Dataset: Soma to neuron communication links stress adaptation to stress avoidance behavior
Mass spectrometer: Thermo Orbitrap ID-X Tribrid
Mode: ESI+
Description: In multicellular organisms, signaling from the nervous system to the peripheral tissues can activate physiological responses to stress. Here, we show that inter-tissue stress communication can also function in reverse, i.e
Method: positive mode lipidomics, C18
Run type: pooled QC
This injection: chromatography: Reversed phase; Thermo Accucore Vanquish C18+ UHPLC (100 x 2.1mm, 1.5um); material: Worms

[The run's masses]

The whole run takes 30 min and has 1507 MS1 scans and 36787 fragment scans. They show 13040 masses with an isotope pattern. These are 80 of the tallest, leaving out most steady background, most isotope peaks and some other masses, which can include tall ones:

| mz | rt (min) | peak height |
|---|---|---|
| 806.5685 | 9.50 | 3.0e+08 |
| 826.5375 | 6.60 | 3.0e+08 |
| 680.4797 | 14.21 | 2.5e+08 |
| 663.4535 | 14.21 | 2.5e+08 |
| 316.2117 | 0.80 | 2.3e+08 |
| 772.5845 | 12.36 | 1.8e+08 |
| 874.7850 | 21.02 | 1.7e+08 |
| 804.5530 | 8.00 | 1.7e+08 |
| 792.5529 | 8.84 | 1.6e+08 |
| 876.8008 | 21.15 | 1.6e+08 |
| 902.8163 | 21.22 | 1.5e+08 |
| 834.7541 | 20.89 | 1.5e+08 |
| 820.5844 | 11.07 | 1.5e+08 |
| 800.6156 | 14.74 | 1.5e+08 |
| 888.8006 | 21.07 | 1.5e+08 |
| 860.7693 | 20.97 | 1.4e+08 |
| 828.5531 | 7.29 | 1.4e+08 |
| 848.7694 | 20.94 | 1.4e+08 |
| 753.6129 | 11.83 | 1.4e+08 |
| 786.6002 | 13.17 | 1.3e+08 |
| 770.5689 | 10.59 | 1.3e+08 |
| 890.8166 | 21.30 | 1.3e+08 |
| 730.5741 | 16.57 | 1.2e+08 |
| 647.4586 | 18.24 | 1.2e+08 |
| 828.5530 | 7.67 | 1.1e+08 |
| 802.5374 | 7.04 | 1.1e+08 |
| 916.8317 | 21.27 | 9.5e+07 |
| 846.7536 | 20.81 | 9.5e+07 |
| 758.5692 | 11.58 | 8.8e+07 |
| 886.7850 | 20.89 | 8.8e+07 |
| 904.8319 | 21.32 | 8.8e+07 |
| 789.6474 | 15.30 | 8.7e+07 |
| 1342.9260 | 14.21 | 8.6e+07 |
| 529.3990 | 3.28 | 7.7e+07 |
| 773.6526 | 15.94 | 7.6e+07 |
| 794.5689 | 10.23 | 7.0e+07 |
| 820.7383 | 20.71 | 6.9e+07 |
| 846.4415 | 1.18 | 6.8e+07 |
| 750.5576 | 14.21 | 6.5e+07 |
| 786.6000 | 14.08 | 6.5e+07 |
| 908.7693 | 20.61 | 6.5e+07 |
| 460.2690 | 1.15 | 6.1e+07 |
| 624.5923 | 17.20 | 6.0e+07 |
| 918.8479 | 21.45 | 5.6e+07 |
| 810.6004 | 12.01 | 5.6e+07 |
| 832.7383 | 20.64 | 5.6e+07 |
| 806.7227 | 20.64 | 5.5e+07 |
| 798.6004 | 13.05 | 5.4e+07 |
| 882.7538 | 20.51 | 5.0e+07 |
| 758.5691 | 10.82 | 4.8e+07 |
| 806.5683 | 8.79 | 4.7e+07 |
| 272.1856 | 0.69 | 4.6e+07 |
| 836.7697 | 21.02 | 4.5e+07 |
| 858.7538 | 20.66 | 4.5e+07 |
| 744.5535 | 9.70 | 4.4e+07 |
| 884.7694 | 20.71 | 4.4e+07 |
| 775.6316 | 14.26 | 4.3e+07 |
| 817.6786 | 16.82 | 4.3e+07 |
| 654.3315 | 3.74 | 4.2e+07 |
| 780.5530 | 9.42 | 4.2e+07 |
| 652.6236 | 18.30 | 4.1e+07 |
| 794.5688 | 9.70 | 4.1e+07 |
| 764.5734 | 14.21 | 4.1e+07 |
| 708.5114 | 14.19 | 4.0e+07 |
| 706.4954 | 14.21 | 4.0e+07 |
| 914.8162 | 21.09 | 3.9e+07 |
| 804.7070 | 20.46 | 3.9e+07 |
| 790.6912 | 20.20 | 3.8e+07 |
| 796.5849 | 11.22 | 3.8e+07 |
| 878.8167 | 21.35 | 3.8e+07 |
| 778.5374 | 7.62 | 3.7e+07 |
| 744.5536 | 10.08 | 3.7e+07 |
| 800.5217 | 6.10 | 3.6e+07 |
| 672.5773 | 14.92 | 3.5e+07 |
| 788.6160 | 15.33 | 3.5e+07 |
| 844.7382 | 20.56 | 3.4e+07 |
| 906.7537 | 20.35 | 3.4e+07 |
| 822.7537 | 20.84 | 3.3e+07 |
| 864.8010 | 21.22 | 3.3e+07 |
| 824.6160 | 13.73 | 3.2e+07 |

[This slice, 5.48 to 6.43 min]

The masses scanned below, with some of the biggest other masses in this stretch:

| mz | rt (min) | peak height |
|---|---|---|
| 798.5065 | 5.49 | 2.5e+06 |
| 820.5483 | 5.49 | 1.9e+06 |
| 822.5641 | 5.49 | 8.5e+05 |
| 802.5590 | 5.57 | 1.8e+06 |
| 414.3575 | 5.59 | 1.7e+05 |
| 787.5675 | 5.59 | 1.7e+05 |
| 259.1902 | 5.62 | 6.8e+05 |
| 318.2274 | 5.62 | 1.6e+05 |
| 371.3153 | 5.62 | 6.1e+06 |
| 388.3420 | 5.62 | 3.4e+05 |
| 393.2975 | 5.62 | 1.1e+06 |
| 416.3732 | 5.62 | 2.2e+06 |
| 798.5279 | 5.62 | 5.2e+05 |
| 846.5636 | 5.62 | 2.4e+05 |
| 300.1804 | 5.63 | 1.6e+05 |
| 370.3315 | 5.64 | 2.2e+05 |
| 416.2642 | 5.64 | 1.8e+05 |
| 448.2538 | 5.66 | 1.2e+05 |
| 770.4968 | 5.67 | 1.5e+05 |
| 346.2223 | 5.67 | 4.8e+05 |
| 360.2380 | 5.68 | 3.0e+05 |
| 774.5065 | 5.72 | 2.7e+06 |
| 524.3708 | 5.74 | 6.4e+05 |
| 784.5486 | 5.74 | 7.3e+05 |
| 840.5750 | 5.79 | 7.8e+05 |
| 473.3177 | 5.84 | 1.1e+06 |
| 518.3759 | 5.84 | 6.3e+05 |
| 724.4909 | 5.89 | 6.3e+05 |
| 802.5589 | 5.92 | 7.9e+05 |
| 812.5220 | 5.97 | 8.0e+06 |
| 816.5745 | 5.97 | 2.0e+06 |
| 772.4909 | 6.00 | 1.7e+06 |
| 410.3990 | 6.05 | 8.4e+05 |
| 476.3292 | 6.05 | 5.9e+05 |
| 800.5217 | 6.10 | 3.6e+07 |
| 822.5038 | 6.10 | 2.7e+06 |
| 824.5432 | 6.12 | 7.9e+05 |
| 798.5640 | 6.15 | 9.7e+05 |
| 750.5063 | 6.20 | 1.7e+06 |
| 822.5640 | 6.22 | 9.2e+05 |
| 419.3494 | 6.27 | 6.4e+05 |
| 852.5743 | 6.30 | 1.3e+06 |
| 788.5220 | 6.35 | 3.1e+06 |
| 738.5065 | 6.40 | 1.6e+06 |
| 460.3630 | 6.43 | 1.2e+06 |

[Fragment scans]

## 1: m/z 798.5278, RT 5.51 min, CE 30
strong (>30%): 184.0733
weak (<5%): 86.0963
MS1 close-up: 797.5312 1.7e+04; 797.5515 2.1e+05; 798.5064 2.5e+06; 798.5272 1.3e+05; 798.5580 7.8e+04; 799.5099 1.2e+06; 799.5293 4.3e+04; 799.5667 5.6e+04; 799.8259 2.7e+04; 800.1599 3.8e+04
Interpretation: Tentative composition C43H77NO10P+. Likely class: Glycerophospholipids. The spectrum may be mixed.
Fragment ions:
  m/z 184.0733 C5H15NO4P+

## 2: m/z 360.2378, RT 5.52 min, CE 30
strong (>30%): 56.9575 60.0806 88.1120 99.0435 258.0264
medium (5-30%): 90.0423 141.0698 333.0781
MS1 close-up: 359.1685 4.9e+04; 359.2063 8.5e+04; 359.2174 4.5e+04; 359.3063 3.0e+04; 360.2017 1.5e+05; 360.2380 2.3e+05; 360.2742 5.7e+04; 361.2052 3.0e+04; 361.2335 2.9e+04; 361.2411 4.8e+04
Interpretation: Composition C18H34NO6+; not identified further. This ion alone may not settle the call.
Fragment ions:
  m/z 60.0806 C3H10N+
  m/z 88.1120 C5H14N+
  m/z 99.0435 C5H7O2+
  m/z 141.0698 C11H9+

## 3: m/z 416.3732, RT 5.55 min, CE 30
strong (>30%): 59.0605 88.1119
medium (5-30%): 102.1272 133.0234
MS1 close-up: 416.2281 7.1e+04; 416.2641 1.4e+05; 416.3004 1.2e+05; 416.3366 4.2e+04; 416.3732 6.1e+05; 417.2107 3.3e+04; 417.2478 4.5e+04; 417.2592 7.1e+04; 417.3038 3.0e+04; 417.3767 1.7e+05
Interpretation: Tentative composition C24H50NO4+.

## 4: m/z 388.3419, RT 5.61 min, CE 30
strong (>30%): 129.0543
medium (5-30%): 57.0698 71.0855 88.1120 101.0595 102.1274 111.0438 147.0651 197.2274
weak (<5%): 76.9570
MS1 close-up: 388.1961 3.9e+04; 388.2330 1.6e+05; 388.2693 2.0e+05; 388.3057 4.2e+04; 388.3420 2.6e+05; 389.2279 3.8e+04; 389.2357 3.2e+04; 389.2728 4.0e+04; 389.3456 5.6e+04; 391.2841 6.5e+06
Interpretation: Composition C22H46NO4+; not identified further.
Fragment ions:
  m/z 57.0698 C4H9+
  m/z 71.0855 C5H11+
  m/z 101.0595 C5H9O2+
  m/z 111.0438 C6H7O2+
  m/z 129.0543 C6H9O3+
  m/z 147.0651 C6H11O4+

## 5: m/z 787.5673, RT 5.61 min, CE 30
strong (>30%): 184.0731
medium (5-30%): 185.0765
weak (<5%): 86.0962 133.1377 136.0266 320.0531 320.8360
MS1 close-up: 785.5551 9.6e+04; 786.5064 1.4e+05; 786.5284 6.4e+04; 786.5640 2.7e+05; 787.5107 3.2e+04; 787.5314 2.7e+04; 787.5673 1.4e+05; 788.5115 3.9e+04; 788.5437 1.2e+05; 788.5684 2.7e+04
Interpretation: Tentative composition C43H81NO9P+.

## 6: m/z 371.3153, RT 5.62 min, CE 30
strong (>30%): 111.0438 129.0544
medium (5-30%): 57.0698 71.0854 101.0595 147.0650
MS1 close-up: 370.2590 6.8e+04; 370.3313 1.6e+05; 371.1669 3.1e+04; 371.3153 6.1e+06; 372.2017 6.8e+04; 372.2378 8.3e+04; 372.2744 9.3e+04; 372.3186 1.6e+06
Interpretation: Appears at about the same time as scan 4, and together they fit one molecule, C22H42O4, as [M+NH4]+ there and [M+H]+ here. Di(2-ethylhexyl) adipate, C22H42O4, [M+H]+, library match (level 2). SMILES CCCCC(CC)COC(=O)CCCCC(=O)OCC(CC)CCCC Isomers are not excluded.
Fragment ions:
  m/z 57.0698 C4H9+ (*CCCC)
  m/z 71.0854 C5H11+
  m/z 101.0595 C5H9O2+
  m/z 111.0438 C6H7O2+
  m/z 129.0544 C6H9O3+
  m/z 147.0650 C6H11O4+

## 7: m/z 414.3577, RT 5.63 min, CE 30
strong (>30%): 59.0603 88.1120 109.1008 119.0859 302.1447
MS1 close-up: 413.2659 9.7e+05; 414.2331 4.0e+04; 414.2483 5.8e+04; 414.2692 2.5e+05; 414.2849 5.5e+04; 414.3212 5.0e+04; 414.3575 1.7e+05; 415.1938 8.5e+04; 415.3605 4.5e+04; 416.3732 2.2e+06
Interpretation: Composition C24H48NO4+; not identified further.
Fragment ions:
  m/z 109.1008 C8H13+
  m/z 119.0859 C9H11+

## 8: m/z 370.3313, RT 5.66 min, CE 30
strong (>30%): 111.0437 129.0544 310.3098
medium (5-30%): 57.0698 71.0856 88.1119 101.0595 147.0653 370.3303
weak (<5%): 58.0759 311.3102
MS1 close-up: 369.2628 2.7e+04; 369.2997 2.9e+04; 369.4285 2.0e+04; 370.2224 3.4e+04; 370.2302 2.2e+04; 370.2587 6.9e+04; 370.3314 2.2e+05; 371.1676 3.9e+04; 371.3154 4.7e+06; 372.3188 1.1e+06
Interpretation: Composition C22H44NO3+; not identified further.
Fragment ions:
  m/z 57.0698 C4H9+
  m/z 71.0856 C5H11+
  m/z 88.1119 C5H14N+
  m/z 101.0595 C5H9O2+
  m/z 111.0437 C6H7O2+
  m/z 129.0544 C6H9O3+
  m/z 310.3098 C20H40NO+ (C2H4O2 lost)
  m/z 370.3303 C22H44NO3+ precursor

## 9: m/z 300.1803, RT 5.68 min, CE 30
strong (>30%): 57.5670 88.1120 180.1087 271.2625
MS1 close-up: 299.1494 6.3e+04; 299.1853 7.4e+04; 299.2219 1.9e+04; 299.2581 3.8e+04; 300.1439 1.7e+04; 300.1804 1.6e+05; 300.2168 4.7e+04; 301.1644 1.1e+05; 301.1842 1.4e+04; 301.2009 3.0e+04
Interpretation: Composition C15H26NO5+; not identified further. This ion alone may not settle the call. Much of the strong signal is not assigned to this ion.

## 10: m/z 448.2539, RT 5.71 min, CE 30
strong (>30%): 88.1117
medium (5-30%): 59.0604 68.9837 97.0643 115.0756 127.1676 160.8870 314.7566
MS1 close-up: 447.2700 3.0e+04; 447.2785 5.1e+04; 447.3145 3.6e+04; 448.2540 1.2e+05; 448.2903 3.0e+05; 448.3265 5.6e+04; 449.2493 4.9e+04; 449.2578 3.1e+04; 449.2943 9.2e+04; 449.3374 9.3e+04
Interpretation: Tentative composition C21H38NO9+. A better scan would help confirm this. The spectrum may be mixed.
Fragment ions:
  m/z 88.1117 C5H14N+
  m/z 97.0643 C6H9O+
  m/z 115.0756 C6H11O2+

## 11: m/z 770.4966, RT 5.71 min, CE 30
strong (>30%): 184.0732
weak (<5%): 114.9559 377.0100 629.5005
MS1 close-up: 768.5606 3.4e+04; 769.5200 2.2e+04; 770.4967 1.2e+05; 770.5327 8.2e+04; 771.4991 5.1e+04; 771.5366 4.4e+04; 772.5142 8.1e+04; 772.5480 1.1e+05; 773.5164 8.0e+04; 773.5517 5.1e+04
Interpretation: Likely the lipid PS 35:4 (C41H72NO10P, [M+H]+).
Fragment ions:
  m/z 184.0732 C5H15NO4P+

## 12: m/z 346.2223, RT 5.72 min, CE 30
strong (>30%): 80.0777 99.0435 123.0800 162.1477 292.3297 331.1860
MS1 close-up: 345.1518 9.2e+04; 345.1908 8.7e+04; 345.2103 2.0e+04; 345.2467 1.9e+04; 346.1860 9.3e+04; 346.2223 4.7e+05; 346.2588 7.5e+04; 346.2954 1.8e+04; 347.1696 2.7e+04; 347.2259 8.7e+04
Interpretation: Tentative composition C17H32NO6+.
Fragment ions:
  m/z 99.0435 C5H7O2+
  m/z 123.0800 C8H11O+
  m/z 162.1477 C8H20NO2+

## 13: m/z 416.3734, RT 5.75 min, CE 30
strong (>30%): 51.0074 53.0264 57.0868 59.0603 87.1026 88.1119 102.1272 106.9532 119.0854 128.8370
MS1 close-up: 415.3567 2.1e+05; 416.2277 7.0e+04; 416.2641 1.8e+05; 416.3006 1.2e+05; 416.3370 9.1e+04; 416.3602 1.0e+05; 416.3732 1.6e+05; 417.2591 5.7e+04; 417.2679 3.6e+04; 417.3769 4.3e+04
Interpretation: Composition C24H50NO4+; not identified further.
Fragment ions:
  m/z 88.1119 C5H14N+
  m/z 102.1272 C6H16N+
  m/z 119.0854 C9H11+

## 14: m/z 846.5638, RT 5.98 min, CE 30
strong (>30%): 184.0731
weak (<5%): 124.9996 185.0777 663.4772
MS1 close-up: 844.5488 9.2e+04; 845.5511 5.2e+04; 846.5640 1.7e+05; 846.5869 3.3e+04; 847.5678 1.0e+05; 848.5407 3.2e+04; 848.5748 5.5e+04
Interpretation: Likely the lipid PC 40:8;O (C48H80NO9P, [M+H]+).
Fragment ions:
  m/z 184.0731 C5H15NO4P+

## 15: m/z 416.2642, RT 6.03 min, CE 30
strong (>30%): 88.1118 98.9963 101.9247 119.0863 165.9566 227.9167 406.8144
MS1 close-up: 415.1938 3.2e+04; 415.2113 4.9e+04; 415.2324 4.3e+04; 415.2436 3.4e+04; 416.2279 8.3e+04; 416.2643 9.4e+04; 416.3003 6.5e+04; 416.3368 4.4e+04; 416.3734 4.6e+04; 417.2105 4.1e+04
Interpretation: Tentative composition C21H38NO7+. This ion alone may not settle the call. The spectrum may be mixed.

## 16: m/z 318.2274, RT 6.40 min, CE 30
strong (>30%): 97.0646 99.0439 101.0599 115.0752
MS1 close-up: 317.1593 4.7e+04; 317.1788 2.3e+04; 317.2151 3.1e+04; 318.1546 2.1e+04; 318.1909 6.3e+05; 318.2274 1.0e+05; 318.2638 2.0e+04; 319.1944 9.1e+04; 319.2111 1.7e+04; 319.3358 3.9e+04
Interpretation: Tentative composition C16H32NO5+. A better scan would help confirm this. The spectrum may be mixed.
Fragment ions:
  m/z 97.0646 C6H9O+
  m/z 99.0439 C5H7O2+
  m/z 101.0599 C5H9O2+
  m/z 115.0752 C6H11O2+

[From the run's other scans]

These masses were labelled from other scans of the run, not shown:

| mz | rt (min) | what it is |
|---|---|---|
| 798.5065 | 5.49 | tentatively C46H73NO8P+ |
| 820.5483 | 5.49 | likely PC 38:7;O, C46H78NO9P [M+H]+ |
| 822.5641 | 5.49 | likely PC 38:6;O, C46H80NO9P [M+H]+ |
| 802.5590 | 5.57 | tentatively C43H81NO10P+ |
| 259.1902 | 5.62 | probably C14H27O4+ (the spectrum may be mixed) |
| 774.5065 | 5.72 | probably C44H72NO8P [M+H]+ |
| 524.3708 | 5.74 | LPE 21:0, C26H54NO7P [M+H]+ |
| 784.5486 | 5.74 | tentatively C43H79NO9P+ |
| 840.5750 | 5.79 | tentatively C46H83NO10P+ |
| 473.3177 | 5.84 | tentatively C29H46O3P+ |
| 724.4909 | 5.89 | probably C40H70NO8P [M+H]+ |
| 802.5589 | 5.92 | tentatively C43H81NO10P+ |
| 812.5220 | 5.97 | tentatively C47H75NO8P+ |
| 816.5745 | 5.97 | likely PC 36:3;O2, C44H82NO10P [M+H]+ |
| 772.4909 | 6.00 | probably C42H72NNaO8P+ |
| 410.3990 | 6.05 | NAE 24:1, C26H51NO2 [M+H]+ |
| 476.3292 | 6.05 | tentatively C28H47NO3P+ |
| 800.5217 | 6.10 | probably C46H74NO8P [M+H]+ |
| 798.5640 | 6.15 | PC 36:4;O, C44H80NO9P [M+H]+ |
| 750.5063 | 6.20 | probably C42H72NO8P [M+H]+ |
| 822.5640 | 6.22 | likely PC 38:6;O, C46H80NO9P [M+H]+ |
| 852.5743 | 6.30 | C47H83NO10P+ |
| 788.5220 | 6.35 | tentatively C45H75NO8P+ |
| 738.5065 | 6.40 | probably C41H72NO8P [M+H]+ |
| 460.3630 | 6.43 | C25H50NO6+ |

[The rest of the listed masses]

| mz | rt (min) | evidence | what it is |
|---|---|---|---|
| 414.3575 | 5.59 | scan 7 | C24H48NO4+ |
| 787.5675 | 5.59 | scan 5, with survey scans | probably an isotope peak of 786.5642 |
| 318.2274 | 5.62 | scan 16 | tentatively C16H32NO5+ (the spectrum may be mixed) |
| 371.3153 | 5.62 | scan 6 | putatively Di(2-ethylhexyl) adipate, C22H42O4 [M+H]+, usually a lab contaminant |
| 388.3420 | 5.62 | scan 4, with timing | probably [M+NH4]+ of the molecule that gives 371.3153 (putatively Di(2-ethylhexyl) adipate), usually a lab contaminant |
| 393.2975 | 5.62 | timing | probably [M+Na]+ of the molecule that gives 371.3153 (putatively Di(2-ethylhexyl) adipate), usually a lab contaminant |
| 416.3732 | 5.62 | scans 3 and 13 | tentatively C24H50NO4+ |
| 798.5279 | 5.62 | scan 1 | tentatively C43H77NO10P+ (the spectrum may be mixed) |
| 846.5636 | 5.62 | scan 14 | likely PC 40:8;O, C48H80NO9P [M+H]+ |
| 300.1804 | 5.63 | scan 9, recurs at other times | probably C15H26NO5+ (the spectrum may be mixed) (perhaps background, or a peak's tail) |
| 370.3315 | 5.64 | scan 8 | C22H44NO3+ |
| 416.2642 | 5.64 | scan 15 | tentatively C21H38NO7+ (the spectrum may be mixed) |
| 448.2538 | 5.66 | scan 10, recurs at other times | tentatively C21H38NO9+ (the spectrum may be mixed) (perhaps background, or a peak's tail) |
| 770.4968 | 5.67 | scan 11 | likely PS 35:4, C41H72NO10P [M+H]+ |
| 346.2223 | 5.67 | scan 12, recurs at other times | tentatively C17H32NO6+ (perhaps background, or a peak's tail) |
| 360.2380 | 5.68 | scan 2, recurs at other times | probably C18H34NO6+ (perhaps background, or a peak's tail) |
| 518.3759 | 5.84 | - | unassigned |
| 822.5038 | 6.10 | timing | probably [M+Na]+ of the molecule that gives 800.5217 (C46H74NO8P) |
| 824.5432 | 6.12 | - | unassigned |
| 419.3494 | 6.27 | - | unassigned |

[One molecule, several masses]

- At 5.62 min, 3 masses probably come from one molecule, putatively Di(2-ethylhexyl) adipate (C22H42O4), usually a lab contaminant: 371.3153 [M+H]+, 393.2975 [M+Na]+ and 388.3420 [M+NH4]+.
- At 6.10 min, 2 masses probably come from one molecule, C46H74NO8P: 800.5217 [M+H]+ and 822.5038 [M+Na]+.